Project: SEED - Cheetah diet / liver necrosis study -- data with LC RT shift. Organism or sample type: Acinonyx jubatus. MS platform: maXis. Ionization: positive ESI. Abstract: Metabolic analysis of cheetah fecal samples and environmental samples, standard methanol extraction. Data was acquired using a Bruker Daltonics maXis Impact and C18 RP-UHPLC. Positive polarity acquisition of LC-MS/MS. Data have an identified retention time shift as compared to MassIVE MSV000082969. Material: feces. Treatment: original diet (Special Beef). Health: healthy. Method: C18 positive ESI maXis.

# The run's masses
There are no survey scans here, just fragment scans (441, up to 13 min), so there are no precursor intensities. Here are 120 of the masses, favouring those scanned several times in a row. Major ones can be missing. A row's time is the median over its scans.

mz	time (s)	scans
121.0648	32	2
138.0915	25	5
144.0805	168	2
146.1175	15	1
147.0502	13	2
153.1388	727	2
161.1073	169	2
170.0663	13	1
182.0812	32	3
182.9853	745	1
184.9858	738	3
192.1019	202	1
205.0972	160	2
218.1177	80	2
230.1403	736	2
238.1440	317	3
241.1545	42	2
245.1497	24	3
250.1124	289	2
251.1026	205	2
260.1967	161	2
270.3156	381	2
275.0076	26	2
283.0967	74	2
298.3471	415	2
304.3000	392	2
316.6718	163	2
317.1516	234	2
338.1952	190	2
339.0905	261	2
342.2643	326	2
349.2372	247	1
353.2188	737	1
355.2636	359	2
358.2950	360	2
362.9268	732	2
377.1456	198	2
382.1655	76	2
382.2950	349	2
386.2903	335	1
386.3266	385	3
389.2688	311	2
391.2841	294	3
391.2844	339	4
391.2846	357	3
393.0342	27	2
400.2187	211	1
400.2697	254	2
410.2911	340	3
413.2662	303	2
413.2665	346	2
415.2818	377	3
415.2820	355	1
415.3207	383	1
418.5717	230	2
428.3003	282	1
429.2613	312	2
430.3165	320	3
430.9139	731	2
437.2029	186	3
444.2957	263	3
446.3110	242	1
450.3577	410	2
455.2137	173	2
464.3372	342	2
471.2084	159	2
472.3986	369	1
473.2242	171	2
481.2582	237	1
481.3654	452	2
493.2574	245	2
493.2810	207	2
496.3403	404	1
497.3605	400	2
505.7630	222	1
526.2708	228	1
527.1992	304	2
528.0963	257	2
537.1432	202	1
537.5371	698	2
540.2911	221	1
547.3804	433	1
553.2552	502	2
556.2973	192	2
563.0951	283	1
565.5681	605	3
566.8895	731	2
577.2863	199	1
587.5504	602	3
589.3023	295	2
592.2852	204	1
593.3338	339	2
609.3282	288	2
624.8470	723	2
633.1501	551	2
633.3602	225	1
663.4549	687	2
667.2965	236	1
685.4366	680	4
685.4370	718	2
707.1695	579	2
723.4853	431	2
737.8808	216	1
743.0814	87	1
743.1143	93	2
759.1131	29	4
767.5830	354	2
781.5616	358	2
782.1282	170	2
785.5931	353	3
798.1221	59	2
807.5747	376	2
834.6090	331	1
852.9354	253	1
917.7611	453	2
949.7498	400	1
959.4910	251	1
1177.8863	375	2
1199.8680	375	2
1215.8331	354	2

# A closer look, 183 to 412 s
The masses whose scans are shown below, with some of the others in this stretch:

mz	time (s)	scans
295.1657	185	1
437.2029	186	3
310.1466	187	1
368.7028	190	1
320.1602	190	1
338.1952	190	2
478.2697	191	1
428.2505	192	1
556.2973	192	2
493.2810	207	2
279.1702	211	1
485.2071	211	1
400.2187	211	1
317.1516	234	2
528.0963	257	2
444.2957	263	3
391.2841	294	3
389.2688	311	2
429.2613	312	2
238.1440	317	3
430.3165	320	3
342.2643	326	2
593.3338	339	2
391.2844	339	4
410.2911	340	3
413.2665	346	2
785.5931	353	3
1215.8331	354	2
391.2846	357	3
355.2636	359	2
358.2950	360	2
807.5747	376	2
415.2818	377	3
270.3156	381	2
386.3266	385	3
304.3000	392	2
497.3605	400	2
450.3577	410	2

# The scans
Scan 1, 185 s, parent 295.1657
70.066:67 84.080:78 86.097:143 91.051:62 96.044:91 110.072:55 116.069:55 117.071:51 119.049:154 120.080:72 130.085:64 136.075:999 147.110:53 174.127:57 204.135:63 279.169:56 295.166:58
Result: [M+H]+ of C15H22N2O4; probably H-Tyr-Ile-OH, CCC(C)C(NC(=O)C(N)Cc1ccc(O)cc1)C(=O)O or a near isomer. (p = 0.90). Class: Carboxylic acids and derivatives.
Chance of each structure for C15H22N2O4 [M+H]+: H-Tyr-Ile-OH, CCC(C)C(NC(=O)C(N)Cc1ccc(O)cc1)C(=O)O (0.16); H-Tyr-Leu-OH, CC(C)CC(NC(=O)C(N)Cc1ccc(O)cc1)C(=O)O (0.09); something else (0.75)
Peak formulas, by exact mass: m/z 84.080 C5H10N+; m/z 86.097 C5H12N+; m/z 91.051 C2H7N2O2+; m/z 96.044 C5H6NO+; m/z 119.049 C8H7O+; m/z 120.080 C8H10N+; m/z 130.085 C6H12NO2+; m/z 136.075 C8H10NO+; m/z 174.127 C12H16N+; m/z 295.166 C15H23N2O4+ precursor

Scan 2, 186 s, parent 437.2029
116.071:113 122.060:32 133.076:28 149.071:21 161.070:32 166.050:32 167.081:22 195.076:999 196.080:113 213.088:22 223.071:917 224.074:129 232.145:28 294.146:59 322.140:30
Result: Best ion formula, uncertain: C20H29N4O7+. (p = 0.58).
Peak formulas, by exact mass: m/z 116.071 C5H10NO2+; m/z 195.076 C9H11N2O3+; m/z 223.071 C10H11N2O4+; m/z 294.146 C14H20N3O4+

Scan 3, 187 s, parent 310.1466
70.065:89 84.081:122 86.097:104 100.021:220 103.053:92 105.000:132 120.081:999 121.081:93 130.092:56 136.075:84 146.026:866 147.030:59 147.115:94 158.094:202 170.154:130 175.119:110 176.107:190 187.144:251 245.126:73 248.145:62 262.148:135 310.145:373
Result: Low-mass fragments fit 170.154 C10H20NO+, 120.081 C8H10N+, 86.097 C5H12N+, 84.081 C5H10N+. No formula scored well. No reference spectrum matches.

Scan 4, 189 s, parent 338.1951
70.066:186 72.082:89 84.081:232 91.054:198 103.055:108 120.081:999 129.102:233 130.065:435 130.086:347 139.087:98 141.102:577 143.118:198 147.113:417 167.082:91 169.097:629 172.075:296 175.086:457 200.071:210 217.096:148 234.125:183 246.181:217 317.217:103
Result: Low-mass fragments fit 147.113 C6H15N2O2+, 143.118 C7H15N2O+, 141.102 C7H13N2O+, 139.087 C7H11N2O+, 130.086 C6H12NO2+, 130.065 C9H8N+, 120.081 C8H10N+, 91.054 C7H7+, 84.081 C5H10N+. No formula scored well. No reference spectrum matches.

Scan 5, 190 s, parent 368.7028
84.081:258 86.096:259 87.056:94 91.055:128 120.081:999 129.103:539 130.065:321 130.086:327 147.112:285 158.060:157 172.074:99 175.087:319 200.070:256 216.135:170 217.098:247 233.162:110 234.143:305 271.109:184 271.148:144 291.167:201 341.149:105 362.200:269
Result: Low-mass fragments fit 130.086 C6H12NO2+, 130.065 C9H8N+, 129.103 C6H13N2O+, 120.081 C8H10N+, 87.056 C3H7N2O+, 86.096 C5H12N+, 84.081 C5H10N+. No formula scored well. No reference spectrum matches.

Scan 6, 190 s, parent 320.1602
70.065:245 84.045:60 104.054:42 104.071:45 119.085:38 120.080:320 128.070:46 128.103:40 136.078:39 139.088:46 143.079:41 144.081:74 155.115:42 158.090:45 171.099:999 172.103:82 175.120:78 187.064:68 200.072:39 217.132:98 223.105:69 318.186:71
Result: Ion formula C16H22N3O4+; adduct and structure open. This scan alone may not settle the call.

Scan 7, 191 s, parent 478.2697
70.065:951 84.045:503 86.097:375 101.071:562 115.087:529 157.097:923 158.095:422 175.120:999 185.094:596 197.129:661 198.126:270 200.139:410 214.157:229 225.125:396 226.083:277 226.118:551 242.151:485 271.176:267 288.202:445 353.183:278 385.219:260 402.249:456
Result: Low-mass fragments fit 157.097 C7H13N2O2+, 115.087 C5H11N2O+, 101.071 C4H9N2O+, 86.097 C5H12N+, 84.045 C4H6NO+, 70.065 C4H8N+. No formula scored well. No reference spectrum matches.

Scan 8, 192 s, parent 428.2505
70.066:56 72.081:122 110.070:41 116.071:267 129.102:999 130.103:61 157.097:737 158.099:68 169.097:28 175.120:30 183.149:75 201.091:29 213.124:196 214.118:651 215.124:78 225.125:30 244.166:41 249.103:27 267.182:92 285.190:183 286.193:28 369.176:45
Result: Tentatively CC(C)C(NC(=O)CN)C(=O)NCC(=O)NC(C(=O)N1CCCC1C(=O)O)C(C)C or a related isomer (C19H33N5O6, [M+H]+). (p = 0.60). Class: Polypeptides.
Peak formulas, by exact mass: m/z 70.066 C4H8N+; m/z 72.081 C4H10N+; m/z 116.071 C5H10NO2+; m/z 129.102 C6H13N2O+; m/z 157.097 C7H13N2O2+; m/z 183.149 C10H19N2O+; m/z 213.124 C10H17N2O3+; m/z 214.118 C9H16N3O3+; m/z 244.166 C11H22N3O3+; m/z 267.182 C13H23N4O2+; m/z 369.176 C16H25N4O6+

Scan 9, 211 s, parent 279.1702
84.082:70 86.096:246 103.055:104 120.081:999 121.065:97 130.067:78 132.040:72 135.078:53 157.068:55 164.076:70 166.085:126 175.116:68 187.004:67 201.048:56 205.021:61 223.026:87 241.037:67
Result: Ion C15H23N2O3+, likely [M+H]+ of C15H22N2O3; structure open. (p = 0.98). Class: Carboxylic acids and derivatives.
Chance of each structure for C15H22N2O3 [M+H]+: H-Leu-Phe-OH, CC(C)CC(N)C(=O)NC(Cc1ccccc1)C(=O)O (0.18); H-Phe-Leu-OH, CC(C)CC(NC(=O)C(N)Cc1ccccc1)C(=O)O (0.08); H-Ile-Phe, CCC(C)C(N)C(=O)NC(Cc1ccccc1)C(=O)O (0.05); something else (0.69)
Peak formulas, by exact mass: m/z 86.096 C5H12N+; m/z 103.055 C8H7+; m/z 120.081 C8H10N+; m/z 121.065 C8H9O+

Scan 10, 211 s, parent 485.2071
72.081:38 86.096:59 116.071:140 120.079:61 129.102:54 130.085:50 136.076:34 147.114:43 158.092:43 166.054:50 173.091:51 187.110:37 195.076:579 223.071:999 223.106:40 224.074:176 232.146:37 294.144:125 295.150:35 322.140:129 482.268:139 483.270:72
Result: Low-mass fragments fit 129.102 C6H13N2O+, 116.071 C5H10NO2+, 86.096 C5H12N+. No formula scored well. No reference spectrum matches.

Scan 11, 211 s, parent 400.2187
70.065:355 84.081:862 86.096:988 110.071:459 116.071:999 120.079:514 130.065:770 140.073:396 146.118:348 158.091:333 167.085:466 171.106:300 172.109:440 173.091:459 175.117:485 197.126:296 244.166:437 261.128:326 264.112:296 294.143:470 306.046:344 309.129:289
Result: Best ion formula, uncertain: C17H30N5O6+. This spectrum alone may not be enough to confirm it. (p = 0.71).
Chance of each structure for C17H29N5O6 [M+H]+: CC(N)C(=O)NCC(=O)N1CCCC1C(=O)NC(C(=O)NCC(=O)O)C(C)C (in silico) (0.10); something else (0.90)
Peak formulas, by exact mass: m/z 70.065 C4H8N+; m/z 84.081 C5H10N+; m/z 86.096 C5H12N+; m/z 110.071 C5H8N3+; m/z 116.071 C5H10NO2+; m/z 130.065 C9H8N+; m/z 146.118 C7H16NO2+; m/z 167.085 C13H11+; m/z 173.091 C7H13N2O3+; m/z 244.166 C11H22N3O3+

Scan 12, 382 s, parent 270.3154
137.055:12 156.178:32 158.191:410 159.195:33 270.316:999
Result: [M]+ of C18H40N, probably Dimethyldioctylammonium, CCCCCCCC[N+](C)(C)CCCCCCCC. (p = 0.83). Class: Organonitrogen compounds.
Chance of each structure for C18H40N [M]+: Dimethyldioctylammonium, CCCCCCCC[N+](C)(C)CCCCCCCC (0.83); something else (0.17)
Peak formulas, by exact mass: m/z 158.191 C10H24N+; m/z 270.316 C18H40N+ precursor

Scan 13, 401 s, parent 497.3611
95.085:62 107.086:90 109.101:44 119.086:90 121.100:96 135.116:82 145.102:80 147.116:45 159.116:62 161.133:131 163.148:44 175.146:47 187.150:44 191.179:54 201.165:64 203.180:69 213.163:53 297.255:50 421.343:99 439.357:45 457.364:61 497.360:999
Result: Best ion formula, uncertain: C32H49O4+. This scan alone may not settle the call. (p = 0.83).
Peak formulas, by exact mass: m/z 95.085 C7H11+; m/z 107.086 C8H11+; m/z 109.101 C8H13+; m/z 119.086 C9H11+; m/z 121.100 C9H13+; m/z 135.116 C10H15+; m/z 145.102 C11H13+; m/z 159.116 C12H15+; m/z 161.133 C12H17+; m/z 163.148 C12H19+; m/z 191.179 C14H23+; m/z 203.180 C15H23+; m/z 439.357 C30H47O2+; m/z 497.360 C32H49O4+ precursor

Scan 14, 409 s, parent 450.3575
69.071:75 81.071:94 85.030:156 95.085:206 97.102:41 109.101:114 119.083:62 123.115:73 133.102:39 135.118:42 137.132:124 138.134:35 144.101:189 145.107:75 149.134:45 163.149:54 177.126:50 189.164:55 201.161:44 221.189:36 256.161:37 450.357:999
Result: Best ion formula, uncertain: C27H48NO4+. This scan alone may not settle the call.

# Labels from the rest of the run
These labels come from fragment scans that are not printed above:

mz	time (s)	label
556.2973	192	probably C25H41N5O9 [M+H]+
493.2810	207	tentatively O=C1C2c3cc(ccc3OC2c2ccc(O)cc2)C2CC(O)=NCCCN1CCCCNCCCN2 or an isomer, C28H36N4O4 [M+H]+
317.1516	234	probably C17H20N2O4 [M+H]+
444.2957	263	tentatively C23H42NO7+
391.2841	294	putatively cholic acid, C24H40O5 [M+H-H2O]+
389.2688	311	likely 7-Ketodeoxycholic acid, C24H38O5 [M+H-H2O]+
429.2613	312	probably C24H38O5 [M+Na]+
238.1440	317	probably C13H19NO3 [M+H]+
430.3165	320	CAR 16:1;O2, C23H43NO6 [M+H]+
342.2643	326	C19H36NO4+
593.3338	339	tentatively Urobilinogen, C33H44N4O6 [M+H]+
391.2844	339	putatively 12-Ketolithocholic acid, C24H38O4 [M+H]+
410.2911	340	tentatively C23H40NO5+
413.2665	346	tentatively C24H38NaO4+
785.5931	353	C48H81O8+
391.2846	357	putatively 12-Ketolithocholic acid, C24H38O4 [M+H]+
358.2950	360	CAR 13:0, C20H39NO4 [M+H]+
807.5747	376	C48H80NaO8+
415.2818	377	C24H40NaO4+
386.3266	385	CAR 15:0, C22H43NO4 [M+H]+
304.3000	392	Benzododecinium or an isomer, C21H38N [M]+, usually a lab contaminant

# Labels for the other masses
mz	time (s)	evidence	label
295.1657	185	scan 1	likely H-Tyr-Ile-OH or an isomer, C15H22N2O4 [M+H]+
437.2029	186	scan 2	tentatively C20H29N4O7+
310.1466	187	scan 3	unknown
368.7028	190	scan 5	unknown
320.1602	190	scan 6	probably C16H22N3O4+
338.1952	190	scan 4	unknown
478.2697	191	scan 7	unknown
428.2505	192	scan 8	tentatively CC(C)C(NC(=O)CN)C(=O)NCC(=O)NC(C(=O)N1CCCC1C(=O)O)C(C)C or an isomer, C19H33N5O6 [M+H]+
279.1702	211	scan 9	probably C15H22N2O3 [M+H]+
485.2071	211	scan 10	unknown
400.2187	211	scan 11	tentatively C17H30N5O6+
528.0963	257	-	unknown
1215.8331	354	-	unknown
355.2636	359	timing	probably [M+H-2H2O]+ of the molecule that gives 391.2846 (putatively 12-Ketolithocholic acid)
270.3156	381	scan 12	likely Dimethyldioctylammonium, C18H40N [M]+, usually a lab contaminant
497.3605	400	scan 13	tentatively C32H49O4+
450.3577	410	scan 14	tentatively C27H48NO4+

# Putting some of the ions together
- At 357 s, 2 masses probably come from one molecule, putatively 12-Ketolithocholic acid (C24H38O4): 391.2846 [M+H]+ and 355.2636 [M+H-2H2O]+.